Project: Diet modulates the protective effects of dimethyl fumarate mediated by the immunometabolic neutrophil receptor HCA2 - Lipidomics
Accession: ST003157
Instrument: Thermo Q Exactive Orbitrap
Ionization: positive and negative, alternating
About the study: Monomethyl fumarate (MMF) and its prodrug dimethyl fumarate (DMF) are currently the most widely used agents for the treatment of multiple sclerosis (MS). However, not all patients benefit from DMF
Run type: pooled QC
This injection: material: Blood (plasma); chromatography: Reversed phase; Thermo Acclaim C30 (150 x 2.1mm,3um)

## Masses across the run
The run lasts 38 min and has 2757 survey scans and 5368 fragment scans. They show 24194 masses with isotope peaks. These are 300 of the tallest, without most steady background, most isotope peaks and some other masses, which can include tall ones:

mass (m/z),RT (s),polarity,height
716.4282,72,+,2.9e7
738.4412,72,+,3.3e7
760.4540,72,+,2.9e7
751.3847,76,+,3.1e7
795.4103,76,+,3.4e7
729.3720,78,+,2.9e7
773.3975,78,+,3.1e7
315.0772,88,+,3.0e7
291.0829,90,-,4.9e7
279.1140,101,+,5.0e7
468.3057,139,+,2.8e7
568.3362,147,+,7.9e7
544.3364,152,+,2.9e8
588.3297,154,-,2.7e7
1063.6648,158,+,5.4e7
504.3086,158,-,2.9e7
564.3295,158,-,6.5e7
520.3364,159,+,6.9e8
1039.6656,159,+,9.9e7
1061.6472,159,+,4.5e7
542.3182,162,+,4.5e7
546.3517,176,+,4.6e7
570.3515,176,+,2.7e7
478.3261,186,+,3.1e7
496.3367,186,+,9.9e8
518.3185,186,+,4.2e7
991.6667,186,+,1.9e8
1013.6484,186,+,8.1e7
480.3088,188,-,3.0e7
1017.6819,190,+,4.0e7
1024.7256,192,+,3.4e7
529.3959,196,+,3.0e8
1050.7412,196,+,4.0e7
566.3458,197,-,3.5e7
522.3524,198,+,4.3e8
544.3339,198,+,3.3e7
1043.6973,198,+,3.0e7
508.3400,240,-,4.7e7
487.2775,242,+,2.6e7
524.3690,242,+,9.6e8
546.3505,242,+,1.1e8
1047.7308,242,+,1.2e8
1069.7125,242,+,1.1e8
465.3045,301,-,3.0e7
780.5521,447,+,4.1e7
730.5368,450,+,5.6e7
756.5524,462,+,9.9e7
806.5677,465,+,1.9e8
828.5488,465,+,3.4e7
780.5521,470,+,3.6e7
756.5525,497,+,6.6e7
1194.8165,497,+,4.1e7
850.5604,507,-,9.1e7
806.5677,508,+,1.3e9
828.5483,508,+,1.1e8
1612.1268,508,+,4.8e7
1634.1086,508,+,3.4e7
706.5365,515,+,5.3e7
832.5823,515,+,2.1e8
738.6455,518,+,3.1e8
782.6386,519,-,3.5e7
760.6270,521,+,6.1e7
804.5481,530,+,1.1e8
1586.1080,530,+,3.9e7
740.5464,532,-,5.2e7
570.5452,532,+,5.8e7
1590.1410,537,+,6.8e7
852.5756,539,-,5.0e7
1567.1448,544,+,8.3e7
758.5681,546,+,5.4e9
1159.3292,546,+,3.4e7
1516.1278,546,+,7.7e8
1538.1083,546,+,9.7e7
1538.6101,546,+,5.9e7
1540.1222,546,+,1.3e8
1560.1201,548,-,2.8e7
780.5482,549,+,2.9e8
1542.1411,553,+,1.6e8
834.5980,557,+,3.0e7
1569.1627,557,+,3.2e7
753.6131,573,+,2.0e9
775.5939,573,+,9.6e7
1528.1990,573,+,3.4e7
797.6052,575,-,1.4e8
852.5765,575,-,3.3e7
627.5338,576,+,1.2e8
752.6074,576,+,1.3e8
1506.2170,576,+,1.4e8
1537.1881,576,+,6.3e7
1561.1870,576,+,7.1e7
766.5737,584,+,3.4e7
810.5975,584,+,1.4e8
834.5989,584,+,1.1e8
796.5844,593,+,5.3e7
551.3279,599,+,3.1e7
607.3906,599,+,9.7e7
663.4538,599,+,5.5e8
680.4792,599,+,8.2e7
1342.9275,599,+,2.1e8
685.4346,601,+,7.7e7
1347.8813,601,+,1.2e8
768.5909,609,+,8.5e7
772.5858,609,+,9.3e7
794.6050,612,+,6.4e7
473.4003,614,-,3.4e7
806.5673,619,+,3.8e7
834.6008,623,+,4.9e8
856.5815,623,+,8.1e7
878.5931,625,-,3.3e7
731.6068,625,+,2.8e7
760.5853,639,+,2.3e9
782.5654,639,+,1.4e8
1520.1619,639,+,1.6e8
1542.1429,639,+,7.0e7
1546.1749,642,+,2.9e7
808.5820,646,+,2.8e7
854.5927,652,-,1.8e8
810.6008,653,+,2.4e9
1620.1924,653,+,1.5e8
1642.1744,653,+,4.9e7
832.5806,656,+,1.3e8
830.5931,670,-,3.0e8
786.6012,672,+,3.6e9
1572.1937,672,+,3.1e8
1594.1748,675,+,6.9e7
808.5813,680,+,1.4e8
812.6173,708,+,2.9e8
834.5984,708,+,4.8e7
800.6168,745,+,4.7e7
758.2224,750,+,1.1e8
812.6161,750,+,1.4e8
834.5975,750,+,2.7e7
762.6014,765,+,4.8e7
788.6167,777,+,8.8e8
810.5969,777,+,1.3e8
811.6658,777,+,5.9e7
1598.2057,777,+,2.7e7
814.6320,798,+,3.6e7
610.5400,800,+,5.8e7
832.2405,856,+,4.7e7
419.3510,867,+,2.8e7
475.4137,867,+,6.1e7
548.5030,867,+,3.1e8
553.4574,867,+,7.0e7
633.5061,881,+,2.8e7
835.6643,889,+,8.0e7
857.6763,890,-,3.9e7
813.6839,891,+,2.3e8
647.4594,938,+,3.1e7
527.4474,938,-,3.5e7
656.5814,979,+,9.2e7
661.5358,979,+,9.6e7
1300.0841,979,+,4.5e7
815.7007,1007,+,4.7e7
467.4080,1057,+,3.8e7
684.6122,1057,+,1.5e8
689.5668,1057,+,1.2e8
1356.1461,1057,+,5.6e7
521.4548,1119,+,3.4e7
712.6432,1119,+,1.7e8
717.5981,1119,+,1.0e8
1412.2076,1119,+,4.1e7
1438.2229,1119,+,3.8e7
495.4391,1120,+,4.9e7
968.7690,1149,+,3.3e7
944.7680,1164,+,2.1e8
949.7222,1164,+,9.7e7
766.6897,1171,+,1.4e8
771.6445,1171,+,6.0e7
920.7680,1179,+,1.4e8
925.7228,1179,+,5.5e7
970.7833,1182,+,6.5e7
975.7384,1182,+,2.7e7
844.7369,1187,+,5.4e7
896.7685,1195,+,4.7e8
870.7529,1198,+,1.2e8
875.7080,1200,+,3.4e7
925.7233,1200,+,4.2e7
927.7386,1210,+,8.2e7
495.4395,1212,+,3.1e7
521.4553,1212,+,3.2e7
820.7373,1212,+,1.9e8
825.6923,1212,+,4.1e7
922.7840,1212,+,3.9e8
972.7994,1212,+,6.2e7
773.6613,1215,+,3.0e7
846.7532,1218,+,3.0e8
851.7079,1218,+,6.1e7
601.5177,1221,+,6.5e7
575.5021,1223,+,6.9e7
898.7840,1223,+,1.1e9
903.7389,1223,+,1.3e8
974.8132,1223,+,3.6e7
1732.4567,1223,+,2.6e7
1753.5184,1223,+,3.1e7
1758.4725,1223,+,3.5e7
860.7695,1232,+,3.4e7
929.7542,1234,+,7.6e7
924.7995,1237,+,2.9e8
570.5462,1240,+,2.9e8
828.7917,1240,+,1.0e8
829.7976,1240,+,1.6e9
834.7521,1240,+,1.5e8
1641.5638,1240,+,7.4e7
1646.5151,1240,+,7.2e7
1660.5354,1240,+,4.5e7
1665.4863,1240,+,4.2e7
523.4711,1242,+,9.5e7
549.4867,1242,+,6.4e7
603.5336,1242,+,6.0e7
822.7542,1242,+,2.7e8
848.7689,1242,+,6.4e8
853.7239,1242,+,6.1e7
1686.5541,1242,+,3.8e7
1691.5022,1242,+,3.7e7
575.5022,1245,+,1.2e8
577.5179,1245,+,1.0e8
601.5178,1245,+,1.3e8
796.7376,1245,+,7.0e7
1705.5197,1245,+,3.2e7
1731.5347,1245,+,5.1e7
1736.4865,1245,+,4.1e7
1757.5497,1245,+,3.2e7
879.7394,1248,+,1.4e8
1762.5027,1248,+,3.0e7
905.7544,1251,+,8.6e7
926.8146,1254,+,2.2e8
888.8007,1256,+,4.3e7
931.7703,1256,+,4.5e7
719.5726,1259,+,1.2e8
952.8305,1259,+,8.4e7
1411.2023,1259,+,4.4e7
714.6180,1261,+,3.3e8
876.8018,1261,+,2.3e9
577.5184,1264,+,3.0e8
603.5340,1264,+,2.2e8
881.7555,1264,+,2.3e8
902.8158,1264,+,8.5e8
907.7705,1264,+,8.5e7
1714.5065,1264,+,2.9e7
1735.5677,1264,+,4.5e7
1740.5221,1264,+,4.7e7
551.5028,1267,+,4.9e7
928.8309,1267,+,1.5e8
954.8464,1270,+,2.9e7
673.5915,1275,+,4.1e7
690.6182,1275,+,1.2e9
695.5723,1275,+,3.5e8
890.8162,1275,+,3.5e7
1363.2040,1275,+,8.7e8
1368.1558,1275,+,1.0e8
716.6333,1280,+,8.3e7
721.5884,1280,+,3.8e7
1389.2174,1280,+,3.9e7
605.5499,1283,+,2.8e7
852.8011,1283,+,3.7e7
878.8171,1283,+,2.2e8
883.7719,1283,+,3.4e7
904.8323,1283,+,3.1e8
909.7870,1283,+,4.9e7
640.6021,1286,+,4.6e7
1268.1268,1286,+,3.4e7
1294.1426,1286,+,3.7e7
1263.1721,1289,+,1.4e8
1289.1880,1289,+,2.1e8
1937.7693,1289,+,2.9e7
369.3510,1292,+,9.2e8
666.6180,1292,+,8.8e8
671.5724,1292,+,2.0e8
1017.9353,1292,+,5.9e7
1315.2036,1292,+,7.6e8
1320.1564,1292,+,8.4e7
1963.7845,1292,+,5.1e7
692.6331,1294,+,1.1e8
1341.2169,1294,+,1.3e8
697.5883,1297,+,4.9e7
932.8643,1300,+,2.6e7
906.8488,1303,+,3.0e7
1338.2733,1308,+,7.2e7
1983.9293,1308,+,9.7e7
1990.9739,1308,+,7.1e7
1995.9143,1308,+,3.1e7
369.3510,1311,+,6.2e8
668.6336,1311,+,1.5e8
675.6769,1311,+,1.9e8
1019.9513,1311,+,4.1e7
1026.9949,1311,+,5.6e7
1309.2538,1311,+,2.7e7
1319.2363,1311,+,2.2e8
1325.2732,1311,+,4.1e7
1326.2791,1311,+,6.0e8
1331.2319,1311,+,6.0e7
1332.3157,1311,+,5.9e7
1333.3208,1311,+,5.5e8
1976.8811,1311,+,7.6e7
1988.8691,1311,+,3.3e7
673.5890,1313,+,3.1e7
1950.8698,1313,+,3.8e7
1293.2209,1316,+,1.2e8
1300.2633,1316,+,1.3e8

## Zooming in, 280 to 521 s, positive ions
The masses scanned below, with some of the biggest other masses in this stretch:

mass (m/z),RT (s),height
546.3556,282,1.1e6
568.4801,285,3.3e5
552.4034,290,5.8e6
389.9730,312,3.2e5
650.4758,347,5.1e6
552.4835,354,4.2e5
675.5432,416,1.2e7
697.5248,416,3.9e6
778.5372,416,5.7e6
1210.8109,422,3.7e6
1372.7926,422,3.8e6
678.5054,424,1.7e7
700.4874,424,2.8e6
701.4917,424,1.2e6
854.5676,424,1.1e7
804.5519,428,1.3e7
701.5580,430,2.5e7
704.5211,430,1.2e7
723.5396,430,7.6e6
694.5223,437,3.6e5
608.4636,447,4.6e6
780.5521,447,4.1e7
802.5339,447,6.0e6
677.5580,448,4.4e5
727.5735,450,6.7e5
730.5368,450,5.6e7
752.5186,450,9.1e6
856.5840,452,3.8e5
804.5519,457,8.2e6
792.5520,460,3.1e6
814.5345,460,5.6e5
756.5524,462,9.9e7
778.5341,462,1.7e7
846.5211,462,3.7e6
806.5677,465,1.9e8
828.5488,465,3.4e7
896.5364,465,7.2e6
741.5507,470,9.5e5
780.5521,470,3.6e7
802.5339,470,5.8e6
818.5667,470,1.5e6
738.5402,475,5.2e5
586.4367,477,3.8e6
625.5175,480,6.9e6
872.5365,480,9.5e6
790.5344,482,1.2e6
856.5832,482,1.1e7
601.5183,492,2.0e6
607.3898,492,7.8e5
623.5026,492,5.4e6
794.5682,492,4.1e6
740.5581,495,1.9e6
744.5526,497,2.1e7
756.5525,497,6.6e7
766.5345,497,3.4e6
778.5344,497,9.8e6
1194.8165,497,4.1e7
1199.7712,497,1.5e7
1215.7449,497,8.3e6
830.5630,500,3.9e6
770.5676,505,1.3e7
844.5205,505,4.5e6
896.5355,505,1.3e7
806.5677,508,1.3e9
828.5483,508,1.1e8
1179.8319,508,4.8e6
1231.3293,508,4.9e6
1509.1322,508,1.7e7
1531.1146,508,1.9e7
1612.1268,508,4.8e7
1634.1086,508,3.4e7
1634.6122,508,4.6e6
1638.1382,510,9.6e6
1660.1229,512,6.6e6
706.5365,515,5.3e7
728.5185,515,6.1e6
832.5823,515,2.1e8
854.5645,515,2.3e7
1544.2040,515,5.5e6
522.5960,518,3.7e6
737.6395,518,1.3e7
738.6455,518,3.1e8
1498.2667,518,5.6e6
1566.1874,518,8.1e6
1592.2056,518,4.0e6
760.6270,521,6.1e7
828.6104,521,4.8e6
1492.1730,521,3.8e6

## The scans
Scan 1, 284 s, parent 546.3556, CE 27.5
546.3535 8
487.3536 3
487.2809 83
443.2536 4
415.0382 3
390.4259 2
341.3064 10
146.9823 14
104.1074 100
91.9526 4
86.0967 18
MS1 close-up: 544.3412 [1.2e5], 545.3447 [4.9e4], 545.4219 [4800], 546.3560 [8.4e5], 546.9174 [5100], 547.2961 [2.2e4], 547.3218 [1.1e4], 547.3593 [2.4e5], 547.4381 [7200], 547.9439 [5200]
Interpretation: C26H54NNaO7P+; most likely C26H54NO7P as [M+Na]+. No structure assigned. Class: Glycerophospholipids. This scan alone may not settle the call.
Annotated peaks: m/z 546.3535 C26H54NNaO7P+ (precursor); m/z 487.2809 C23H45NaO7P+ loss of C3H9N; m/z 341.3064 C21H41O3+; m/z 146.9823 C2H5NaO4P+; m/z 104.1074 C5H14NO+; m/z 86.0967 C5H12N+

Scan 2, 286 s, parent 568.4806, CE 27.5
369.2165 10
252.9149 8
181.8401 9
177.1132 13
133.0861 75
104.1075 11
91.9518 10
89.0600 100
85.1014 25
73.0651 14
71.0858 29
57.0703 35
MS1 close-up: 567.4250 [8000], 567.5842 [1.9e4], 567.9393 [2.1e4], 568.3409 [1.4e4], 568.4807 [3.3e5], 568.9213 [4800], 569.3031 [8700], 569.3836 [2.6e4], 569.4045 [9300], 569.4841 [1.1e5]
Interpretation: Tentatively CCCCCCCCCCCCCCCCOCCOCCOCCOCCOCCOCCOCCO or a related isomer (C30H62O8, [M+NH4]+). Class: Organooxygen compounds.
Annotated peaks: m/z 85.1014 C6H13+; m/z 73.0651 C4H9O+; m/z 71.0858 C5H11+; m/z 57.0703 C4H9+

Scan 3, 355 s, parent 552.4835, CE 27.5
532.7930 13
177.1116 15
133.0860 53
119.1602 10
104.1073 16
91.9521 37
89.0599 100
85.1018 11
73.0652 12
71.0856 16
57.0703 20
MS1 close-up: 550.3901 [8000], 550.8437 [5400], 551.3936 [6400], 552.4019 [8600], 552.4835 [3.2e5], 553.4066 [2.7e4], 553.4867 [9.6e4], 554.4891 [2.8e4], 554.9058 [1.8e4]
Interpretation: Tentatively CCCCCCCCCCCCCCCCCCOCCOCCOCCOCCOCCOCCO or a related isomer (C30H62O7, [M+NH4]+). Class: Organooxygen compounds.
Annotated peaks: m/z 85.1018 C6H13+; m/z 73.0652 C4H9O+; m/z 71.0856 C5H11+; m/z 57.0703 C4H9+

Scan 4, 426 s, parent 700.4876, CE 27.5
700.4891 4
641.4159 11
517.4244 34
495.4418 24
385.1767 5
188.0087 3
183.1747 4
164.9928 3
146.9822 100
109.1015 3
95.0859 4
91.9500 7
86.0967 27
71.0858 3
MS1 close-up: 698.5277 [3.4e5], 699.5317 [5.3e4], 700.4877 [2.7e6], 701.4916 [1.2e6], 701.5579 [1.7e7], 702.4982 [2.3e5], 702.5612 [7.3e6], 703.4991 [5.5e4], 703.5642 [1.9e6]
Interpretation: C36H72NO8P, [M+Na]+: PC 28:0 or an isomer (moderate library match). Only the total of carbons and double bonds is known. (phosphatidylcholine).
Annotated peaks: m/z 700.4891 C36H72NNaO8P+ (precursor); m/z 146.9822 C2H5NaO4P+; m/z 109.1015 C8H13+; m/z 95.0859 C7H11+; m/z 86.0967 C5H12N+; m/z 71.0858 C5H11+

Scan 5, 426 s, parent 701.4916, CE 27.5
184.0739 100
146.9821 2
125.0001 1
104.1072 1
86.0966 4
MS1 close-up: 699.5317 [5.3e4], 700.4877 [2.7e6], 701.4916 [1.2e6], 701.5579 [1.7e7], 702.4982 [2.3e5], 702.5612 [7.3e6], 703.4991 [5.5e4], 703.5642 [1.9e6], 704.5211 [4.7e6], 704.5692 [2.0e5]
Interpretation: Composition C36H72NNaO8P+; not identified further. Class: Glycerophospholipids. What was isolated is the M+1 isotope of that ion. The spectrum may be mixed.

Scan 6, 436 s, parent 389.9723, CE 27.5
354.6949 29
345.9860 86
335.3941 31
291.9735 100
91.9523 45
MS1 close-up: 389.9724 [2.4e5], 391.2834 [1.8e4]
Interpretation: Reads as inorganic or metal-containing ion.

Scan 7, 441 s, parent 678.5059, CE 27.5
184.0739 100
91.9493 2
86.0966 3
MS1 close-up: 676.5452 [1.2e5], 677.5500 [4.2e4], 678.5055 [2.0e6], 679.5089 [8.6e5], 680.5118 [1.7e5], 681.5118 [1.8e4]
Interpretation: This mass peaks at the same time as that of scan 4, and together they fit one molecule, C36H72NO8P, as [M+Na]+ there and [M+H]+ here. Lipid PC 28:0 (C36H72NO8P, [M+H]+); chains and positions are not fixed.
Annotated peaks: m/z 184.0739 C5H15NO4P+

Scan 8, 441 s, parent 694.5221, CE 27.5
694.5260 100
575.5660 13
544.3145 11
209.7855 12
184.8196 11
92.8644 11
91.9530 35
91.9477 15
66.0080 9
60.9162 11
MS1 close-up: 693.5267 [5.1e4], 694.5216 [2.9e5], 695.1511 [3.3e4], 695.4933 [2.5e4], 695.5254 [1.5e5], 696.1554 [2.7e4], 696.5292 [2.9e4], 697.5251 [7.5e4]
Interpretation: Reads as inorganic or metal-containing ion.

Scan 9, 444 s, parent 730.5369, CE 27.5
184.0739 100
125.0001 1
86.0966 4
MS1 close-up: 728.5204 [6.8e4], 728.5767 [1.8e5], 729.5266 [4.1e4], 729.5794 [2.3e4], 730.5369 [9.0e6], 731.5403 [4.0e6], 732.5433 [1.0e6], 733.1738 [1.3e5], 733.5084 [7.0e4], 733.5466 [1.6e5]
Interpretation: Composition C40H77NO8P+; not identified further. Class: Glycerophospholipids.
Annotated peaks: m/z 184.0739 C5H15NO4P+; m/z 86.0966 C5H12N+

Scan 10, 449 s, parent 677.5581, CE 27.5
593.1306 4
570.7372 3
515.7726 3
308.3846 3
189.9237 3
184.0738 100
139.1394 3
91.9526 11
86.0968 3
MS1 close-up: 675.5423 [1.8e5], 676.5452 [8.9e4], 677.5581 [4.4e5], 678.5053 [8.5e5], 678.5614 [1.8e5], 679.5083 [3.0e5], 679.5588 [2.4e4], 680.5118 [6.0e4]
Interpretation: [M+H]+ of SM 32:0;O2, C37H77N2O6P (rule-based lipid annotation).
Annotated peaks: m/z 184.0738 C5H15NO4P+

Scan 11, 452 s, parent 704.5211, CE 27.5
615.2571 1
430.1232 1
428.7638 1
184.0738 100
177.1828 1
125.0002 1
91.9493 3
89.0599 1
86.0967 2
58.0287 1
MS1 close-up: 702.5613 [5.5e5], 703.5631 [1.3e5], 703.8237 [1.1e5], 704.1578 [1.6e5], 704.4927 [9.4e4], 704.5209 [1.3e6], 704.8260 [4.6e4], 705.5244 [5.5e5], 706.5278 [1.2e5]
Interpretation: Fragments are those of a phosphatidylcholine. Mass fits PC 30:1, C38H74NO8P, as [M+H]+. Sum composition; the individual chains are not resolved.
Annotated peaks: m/z 184.0738 C5H15NO4P+

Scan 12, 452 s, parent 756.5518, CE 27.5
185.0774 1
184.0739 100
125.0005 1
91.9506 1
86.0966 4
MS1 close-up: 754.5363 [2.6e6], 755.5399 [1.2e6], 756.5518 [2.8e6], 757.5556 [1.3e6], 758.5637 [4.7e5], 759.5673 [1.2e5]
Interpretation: Fragments are those of a phosphatidylcholine. Mass fits PC 34:3, C42H78NO8P, as [M+H]+. Only the total of carbons and double bonds is known.
Annotated peaks: m/z 184.0739 C5H15NO4P+; m/z 86.0966 C5H12N+

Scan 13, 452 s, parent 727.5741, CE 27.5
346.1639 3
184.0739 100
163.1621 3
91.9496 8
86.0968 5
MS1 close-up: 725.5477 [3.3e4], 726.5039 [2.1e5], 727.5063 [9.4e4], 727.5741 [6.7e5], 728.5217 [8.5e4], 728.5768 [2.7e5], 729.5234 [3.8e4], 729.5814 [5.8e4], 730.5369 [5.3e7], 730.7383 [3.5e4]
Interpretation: Lipid: SM 36:3;O2 (C41H79N2O6P, [M+H]+).
Annotated peaks: m/z 184.0739 C5H15NO4P+; m/z 86.0968 C5H12N+

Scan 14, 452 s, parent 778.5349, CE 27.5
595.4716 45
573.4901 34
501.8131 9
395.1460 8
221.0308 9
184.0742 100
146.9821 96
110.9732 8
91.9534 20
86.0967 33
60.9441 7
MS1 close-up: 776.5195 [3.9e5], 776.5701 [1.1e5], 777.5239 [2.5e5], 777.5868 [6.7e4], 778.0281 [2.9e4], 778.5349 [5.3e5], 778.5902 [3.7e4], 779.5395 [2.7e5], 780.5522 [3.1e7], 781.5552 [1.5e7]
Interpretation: Comes out with scan 12, and together they fit one molecule, C42H78NO8P, as [M+H]+ there and [M+Na]+ here. So this ion is probably C42H78NNaO8P+.
Annotated peaks: m/z 146.9821 C2H5NaO4P+; m/z 86.0967 C5H12N+

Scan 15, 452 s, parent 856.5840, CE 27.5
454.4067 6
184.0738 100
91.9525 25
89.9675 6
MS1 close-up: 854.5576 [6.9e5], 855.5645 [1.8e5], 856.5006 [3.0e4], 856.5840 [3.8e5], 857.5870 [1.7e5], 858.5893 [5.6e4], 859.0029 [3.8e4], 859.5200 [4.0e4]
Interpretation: Best ion formula, uncertain: C50H83NO8P+. Class: Glycerophospholipids.
Annotated peaks: m/z 454.4067 C31H52NO+; m/z 184.0738 C5H15NO4P+

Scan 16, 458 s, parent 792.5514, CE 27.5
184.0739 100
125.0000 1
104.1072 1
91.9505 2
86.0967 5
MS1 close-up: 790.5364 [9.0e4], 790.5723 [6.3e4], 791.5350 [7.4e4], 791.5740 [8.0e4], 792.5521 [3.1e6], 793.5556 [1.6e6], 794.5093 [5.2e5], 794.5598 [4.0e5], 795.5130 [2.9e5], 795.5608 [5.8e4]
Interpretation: Composition C45H79NO8P+; not identified further. Class: Glycerophospholipids.
Annotated peaks: m/z 184.0739 C5H15NO4P+; m/z 86.0967 C5H12N+

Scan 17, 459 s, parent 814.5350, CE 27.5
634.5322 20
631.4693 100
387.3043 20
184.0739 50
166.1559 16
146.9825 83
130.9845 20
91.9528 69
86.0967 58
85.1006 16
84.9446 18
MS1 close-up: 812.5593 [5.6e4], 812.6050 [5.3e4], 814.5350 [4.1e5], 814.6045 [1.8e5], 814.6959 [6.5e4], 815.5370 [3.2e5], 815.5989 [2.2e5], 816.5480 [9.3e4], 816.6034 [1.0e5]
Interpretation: Best ion formula, uncertain: C45H78NNaO8P+.
Annotated peaks: m/z 166.1559 C9H21NNa+; m/z 146.9825 C2H5NaO4P+; m/z 130.9845 C3HNO5+•; m/z 86.0967 C5H12N+; m/z 85.1006 C6H13+

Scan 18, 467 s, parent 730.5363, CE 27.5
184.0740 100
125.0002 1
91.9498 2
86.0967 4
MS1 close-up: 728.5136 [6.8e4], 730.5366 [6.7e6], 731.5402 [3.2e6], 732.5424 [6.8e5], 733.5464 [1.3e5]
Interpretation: Composition C40H77NO8P+; not identified further. Class: Glycerophospholipids.
Annotated peaks: m/z 184.0740 C5H15NO4P+

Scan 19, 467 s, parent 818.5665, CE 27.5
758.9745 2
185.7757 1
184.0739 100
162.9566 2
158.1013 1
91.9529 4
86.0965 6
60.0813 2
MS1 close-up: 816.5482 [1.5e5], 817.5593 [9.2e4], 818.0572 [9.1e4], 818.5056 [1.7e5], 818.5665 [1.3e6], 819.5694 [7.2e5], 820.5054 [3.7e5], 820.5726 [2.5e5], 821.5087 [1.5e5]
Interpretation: Composition C47H81NO8P+; not identified further. Class: Glycerophospholipids.
Annotated peaks: m/z 184.0739 C5H15NO4P+; m/z 86.0965 C5H12N+

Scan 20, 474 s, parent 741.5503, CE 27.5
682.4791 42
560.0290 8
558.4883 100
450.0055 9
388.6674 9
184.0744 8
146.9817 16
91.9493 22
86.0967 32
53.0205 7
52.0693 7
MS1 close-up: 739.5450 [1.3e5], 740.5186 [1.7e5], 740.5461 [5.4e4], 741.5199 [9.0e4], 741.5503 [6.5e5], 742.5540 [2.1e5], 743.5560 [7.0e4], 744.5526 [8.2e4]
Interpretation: C39H79N2NaO7P+; most likely C39H79N2O7P as [M+Na]+. No structure assigned. Class: Sphingolipids.
Annotated peaks: m/z 682.4791 C36H70NNaO7P+ loss of C3H9N; m/z 86.0967 C5H12N+

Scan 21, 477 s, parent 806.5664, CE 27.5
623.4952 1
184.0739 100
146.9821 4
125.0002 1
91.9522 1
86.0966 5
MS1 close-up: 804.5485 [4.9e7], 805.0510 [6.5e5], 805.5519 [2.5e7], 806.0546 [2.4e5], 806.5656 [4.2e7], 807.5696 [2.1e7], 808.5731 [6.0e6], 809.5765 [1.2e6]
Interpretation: Lipid PC 38:6 (C46H80NO8P, [M+H]+); chains and positions are not fixed.
Annotated peaks: m/z 184.0739 C5H15NO4P+; m/z 86.0966 C5H12N+

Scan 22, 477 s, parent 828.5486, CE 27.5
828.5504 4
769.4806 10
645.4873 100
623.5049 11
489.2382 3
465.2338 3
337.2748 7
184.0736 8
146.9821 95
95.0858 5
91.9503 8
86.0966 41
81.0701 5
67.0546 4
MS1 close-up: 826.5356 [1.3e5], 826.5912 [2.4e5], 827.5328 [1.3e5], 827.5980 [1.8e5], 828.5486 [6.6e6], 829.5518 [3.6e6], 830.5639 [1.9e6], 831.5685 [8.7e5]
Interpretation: Comes out with scan 21, and the two masses fit one molecule, C46H80NO8P, as [M+H]+ there and [M+Na]+ here. That would make the ion C46H80NNaO8P+.
Annotated peaks: m/z 828.5504 C46H80NNaO8P+ (precursor); m/z 769.4806 C43H71NaO8P+ loss of C3H9N; m/z 146.9821 C2H5NaO4P+; m/z 95.0858 C7H11+; m/z 86.0966 C5H12N+; m/z 81.0701 C6H9+

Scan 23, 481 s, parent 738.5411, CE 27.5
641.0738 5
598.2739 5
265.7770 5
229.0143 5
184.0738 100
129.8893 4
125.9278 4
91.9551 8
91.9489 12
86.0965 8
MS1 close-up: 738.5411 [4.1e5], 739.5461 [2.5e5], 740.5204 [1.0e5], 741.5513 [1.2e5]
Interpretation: Level 3: PC O-34:5 | C42H76NO7P | [M+H]+.
Annotated peaks: m/z 184.0738 C5H15NO4P+; m/z 86.0965 C5H12N+

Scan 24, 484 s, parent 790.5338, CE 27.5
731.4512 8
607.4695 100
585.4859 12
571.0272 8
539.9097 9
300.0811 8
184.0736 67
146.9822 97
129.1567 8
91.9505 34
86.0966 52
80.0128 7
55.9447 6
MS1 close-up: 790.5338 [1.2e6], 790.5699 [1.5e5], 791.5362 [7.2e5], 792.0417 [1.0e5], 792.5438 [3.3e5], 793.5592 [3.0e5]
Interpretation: C43H78NNaO8P+; most likely C43H78NO8P as [M+Na]+. No structure assigned. Class: Glycerophospholipids.
Annotated peaks: m/z 146.9822 C2H5NaO4P+; m/z 86.0966 C5H12N+; m/z 80.0128 C4H2NO+

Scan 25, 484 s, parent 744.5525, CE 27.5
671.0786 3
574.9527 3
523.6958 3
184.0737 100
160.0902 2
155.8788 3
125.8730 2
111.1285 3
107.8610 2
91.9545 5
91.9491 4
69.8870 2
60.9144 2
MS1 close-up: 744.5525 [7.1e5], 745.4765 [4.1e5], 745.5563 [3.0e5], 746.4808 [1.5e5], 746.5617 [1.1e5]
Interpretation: Composition C41H79NO8P+; not identified further. Class: Glycerophospholipids.
Annotated peaks: m/z 184.0737 C5H15NO4P+

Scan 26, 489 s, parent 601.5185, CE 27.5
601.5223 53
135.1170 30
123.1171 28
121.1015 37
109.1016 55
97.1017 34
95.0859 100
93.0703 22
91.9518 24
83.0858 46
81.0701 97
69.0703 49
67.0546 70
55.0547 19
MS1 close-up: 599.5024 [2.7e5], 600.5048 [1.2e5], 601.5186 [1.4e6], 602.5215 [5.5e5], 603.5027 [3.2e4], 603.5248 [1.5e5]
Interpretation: C39H69O4+; most likely C39H70O5 as [M+H-H2O]+. No structure assigned. Class: Glycerolipids.
Annotated peaks: m/z 601.5223 C39H69O4+ (precursor); m/z 135.1170 C10H15+; m/z 123.1171 C9H15+; m/z 121.1015 C9H13+; m/z 109.1016 C8H13+; m/z 97.1017 C7H13+; m/z 95.0859 C7H11+; m/z 93.0703 C7H9+; m/z 83.0858 C6H11+; m/z 81.0701 C6H9+; m/z 69.0703 C5H9+; m/z 67.0546 C5H7+; m/z 55.0547 C4H7+

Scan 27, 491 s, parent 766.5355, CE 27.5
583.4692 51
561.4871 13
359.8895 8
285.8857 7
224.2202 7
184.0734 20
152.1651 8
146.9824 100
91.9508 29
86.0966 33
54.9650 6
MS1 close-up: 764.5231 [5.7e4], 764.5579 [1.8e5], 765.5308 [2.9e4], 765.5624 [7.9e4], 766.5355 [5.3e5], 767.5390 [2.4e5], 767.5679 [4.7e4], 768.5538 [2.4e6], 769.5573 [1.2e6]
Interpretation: Best ion formula, uncertain: C41H78NNaO8P+.
Annotated peaks: m/z 146.9824 C2H5NaO4P+; m/z 86.0966 C5H12N+

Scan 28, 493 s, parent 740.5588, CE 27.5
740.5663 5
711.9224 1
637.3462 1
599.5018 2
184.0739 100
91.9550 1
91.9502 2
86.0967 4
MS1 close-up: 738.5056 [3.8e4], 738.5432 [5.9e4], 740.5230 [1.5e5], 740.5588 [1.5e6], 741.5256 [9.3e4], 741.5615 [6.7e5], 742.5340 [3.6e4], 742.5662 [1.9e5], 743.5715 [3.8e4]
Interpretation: ether phosphatidylcholine; PC O-34:4; C42H78NO7P; [M+H]+.
Annotated peaks: m/z 740.5663 C42H79NO7P+ (precursor); m/z 184.0739 C5H15NO4P+

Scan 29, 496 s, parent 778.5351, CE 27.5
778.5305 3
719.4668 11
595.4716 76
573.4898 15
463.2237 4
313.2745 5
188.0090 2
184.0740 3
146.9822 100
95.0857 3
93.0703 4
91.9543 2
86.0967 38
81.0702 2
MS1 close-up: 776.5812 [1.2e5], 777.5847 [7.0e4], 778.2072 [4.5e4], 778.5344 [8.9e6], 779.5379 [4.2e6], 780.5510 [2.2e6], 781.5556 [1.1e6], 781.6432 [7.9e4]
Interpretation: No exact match. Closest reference: PC 36:4 ([M+Na]+ 804.5514), shifted by -26.0157 (-C2H2). So [M+Na]+ of C42H78NO8P. Likely change: C2H2 fewer. Treat the relationship as a lead only.
Annotated peaks: m/z 778.5305 C42H78NNaO8P+ (precursor); m/z 719.4668 C39H69NaO8P+ loss of C3H9N; m/z 463.2237 C23H37NaO6P+; m/z 313.2745 C19H37O3+; m/z 146.9822 C2H5NaO4P+; m/z 95.0857 C7H11+; m/z 93.0703 C7H9+; m/z 86.0967 C5H12N+; m/z 81.0702 C6H9+

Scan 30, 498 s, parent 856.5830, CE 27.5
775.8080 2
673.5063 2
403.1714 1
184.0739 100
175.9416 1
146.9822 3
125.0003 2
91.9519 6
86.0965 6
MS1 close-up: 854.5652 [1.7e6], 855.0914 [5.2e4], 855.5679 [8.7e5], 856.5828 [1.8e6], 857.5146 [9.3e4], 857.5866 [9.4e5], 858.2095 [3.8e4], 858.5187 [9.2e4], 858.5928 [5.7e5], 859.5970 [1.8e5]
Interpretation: Lipid PC 42:9 (C50H82NO8P, [M+H]+); chains and positions are not fixed.
Annotated peaks: m/z 184.0739 C5H15NO4P+; m/z 86.0965 C5H12N+

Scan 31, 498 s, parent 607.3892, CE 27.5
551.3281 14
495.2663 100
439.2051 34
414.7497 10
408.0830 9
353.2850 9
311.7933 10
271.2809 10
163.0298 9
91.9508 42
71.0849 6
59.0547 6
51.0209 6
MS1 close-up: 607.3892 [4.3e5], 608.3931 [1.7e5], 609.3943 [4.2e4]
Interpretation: Losses from the precursor: C4H8 to 551.3281. No confident formula. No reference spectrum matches.

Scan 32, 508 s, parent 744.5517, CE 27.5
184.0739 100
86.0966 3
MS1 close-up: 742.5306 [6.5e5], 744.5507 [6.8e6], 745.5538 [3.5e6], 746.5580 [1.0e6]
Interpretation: C41H79NO8P+; most likely C41H78NO8P as [M+H]+. No structure assigned. Class: Glycerophospholipids.
Annotated peaks: m/z 184.0739 C5H15NO4P+

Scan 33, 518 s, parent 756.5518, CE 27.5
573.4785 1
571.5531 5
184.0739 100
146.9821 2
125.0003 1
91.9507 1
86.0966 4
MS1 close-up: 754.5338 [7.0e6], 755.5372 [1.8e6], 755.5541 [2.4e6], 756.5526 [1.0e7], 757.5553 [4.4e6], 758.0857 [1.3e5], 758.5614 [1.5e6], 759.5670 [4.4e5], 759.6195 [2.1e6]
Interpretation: This mass peaks at the same time as that of scan 29, and together they fit one molecule, C42H78NO8P, as [M+Na]+ there and [M+H]+ here. The ion is then C42H79NO8P+.
Annotated peaks: m/z 184.0739 C5H15NO4P+; m/z 86.0966 C5H12N+

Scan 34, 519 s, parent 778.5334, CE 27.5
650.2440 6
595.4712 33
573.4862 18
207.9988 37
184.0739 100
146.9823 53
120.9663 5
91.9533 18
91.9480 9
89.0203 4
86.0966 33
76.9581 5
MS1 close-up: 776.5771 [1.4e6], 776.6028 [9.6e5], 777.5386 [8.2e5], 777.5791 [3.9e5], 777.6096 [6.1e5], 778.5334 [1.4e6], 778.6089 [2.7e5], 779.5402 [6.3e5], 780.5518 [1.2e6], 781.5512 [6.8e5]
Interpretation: Composition C42H78NNaO8P+; not identified further. Class: Glycerophospholipids.
Annotated peaks: m/z 207.9988 C3H8NNaO6P+; m/z 146.9823 C2H5NaO4P+; m/z 86.0966 C5H12N+

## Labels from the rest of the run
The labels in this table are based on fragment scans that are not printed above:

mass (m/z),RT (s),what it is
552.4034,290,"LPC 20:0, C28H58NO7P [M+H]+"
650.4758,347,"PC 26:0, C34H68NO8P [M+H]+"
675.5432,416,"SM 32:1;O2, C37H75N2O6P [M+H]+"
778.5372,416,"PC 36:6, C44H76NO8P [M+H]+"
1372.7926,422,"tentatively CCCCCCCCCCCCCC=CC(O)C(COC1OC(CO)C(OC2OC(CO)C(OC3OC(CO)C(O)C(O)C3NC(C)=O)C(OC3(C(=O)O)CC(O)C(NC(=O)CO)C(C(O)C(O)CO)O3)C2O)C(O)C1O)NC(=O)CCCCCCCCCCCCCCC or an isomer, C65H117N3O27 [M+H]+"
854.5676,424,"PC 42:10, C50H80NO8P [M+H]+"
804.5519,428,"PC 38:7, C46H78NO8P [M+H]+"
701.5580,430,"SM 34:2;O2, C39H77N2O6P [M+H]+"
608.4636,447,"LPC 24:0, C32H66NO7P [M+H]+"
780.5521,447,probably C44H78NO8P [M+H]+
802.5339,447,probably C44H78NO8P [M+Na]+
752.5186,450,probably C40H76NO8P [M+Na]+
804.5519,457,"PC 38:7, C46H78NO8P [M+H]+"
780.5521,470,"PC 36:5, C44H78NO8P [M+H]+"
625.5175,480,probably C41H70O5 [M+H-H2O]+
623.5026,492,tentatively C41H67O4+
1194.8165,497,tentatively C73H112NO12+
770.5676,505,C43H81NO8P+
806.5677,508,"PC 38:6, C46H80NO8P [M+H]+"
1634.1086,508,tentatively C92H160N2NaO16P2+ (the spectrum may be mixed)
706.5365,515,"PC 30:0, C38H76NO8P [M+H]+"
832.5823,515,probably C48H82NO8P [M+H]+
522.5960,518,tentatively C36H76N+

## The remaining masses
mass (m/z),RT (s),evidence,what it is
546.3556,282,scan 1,probably C26H54NO7P [M+Na]+
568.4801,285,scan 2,"tentatively CCCCCCCCCCCCCCCCOCCOCCOCCOCCOCCOCCOCCO or an isomer, C30H62O8 [M+NH4]+, usually a lab contaminant"
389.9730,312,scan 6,probably an inorganic or metal-containing ion
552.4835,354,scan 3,"tentatively CCCCCCCCCCCCCCCCCCOCCOCCOCCOCCOCCOCCO or an isomer, C30H62O7 [M+NH4]+, usually a lab contaminant"
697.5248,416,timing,probably [M+Na]+ of the molecule that gives 675.5432 (SM 32:1;O2)
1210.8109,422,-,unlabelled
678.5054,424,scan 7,"PC 28:0, C36H72NO8P [M+H]+"
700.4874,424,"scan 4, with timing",probably [M+Na]+ of the molecule that gives 678.5054 (PC 28:0)
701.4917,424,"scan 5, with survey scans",probably an isotope peak of 700.4874
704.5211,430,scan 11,"PC 30:1, C38H74NO8P [M+H]+"
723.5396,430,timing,probably [M+Na]+ of the molecule that gives 701.5580 (SM 34:2;O2)
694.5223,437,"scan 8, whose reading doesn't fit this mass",unlabelled
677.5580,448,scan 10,"SM 32:0;O2, C37H77N2O6P [M+H]+"
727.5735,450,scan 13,"SM 36:3;O2, C41H79N2O6P [M+H]+"
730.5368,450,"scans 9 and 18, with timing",probably [M+H]+ of the molecule that gives 752.5186 (C40H76NO8P)
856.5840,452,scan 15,tentatively C50H83NO8P+
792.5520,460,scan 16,C45H79NO8P+
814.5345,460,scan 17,tentatively C45H78NNaO8P+
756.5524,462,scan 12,"PC 34:3, C42H78NO8P [M+H]+"
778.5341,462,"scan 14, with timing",probably [M+Na]+ of the molecule that gives 756.5524 (PC 34:3)
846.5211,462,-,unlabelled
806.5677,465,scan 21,"PC 38:6, C46H80NO8P [M+H]+"
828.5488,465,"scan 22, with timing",probably [M+Na]+ of the molecule that gives 806.5677 (PC 38:6)
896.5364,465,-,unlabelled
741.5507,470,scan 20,probably C39H79N2O7P [M+Na]+
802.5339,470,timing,probably [M+Na]+ of the molecule that gives 780.5521 (PC 36:5)
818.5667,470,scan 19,C47H81NO8P+
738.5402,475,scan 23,"PC O-34:5, C42H76NO7P [M+H]+"
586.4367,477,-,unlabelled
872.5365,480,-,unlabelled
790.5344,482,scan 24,probably C43H78NO8P [M+Na]+
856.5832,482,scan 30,"PC 42:9, C50H82NO8P [M+H]+"
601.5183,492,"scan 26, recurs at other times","probably C39H70O5 [M+H-H2O]+ (perhaps background, or a peak's tail)"
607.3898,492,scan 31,unlabelled
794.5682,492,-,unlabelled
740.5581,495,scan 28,"PC O-34:4, C42H78NO7P [M+H]+"
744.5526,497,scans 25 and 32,probably C41H78NO8P [M+H]+
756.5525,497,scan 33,probably C42H78NO8P [M+H]+
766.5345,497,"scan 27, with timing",probably [M+Na]+ of the molecule that gives 744.5526 (C41H78NO8P)
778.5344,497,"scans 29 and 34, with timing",probably [M+Na]+ of the molecule that gives 756.5525 (C42H78NO8P)
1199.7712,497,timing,probably [M+Na]+ of the molecule that gives 1194.8165 (tentatively C73H108O12)
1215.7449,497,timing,probably [M+K]+ of the molecule that gives 1194.8165 (tentatively C73H108O12)
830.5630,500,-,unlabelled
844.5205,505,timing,probably [M+K]+ of the molecule that gives 806.5677 (PC 38:6)
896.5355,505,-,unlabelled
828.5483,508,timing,probably [M+Na]+ of the molecule that gives 806.5677 (PC 38:6)
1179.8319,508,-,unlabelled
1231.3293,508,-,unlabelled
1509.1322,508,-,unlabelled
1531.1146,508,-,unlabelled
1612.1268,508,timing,probably [2M+H]+ of the molecule that gives 806.5677 (PC 38:6)
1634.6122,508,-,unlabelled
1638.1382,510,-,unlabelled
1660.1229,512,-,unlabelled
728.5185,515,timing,probably [M+Na]+ of the molecule that gives 706.5365 (PC 30:0)
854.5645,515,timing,probably [M+Na]+ of the molecule that gives 832.5823 (C48H82NO8P)
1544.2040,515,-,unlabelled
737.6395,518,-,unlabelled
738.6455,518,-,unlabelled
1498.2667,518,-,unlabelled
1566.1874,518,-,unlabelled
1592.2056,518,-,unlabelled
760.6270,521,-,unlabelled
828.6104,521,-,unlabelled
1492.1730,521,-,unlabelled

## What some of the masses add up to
- At 416 s, 2 masses probably come from one molecule, SM 32:1;O2 (C37H75N2O6P): 675.5432 [M+H]+ and 697.5248 [M+Na]+.
- At 424 s, 2 masses probably come from one molecule, PC 28:0 (C36H72NO8P): 678.5054 [M+H]+ and 700.4874 [M+Na]+.
- At 430 s, 2 masses probably come from one molecule, SM 34:2;O2 (C39H77N2O6P): 701.5580 [M+H]+ and 723.5396 [M+Na]+.
- At 450 s, 2 masses probably come from one molecule, C40H76NO8P: 752.5186 [M+Na]+ and 730.5368 [M+H]+.
- At 462 s, 2 masses probably come from one molecule, PC 34:3 (C42H78NO8P): 756.5524 [M+H]+ and 778.5341 [M+Na]+.
- At 465 s, 2 masses probably come from one molecule, PC 38:6 (C46H80NO8P): 806.5677 [M+H]+ and 828.5488 [M+Na]+.
- At 470 s, 2 masses probably come from one molecule, PC 36:5 (C44H78NO8P): 780.5521 [M+H]+ and 802.5339 [M+Na]+.
- At 497 s, 2 masses probably come from one molecule, C42H78NO8P: 756.5525 [M+H]+ and 778.5344 [M+Na]+.
- At 497 s, 2 masses probably come from one molecule, C41H78NO8P: 744.5526 [M+H]+ and 766.5345 [M+Na]+.
- At 497 s, 3 masses probably come from one molecule, C73H108O12: 1194.8165 [M+NH4]+, 1199.7712 [M+Na]+ and 1215.7449 [M+K]+.
- At 508 s, 4 masses probably come from one molecule, PC 38:6 (C46H80NO8P): 806.5677 [M+H]+, 828.5483 [M+Na]+, 844.5205 [M+K]+ and 1612.1268 [2M+H]+.
- At 515 s, 2 masses probably come from one molecule, PC 30:0 (C38H76NO8P): 706.5365 [M+H]+ and 728.5185 [M+Na]+.
- At 515 s, 2 masses probably come from one molecule, C48H82NO8P: 832.5823 [M+H]+ and 854.5645 [M+Na]+.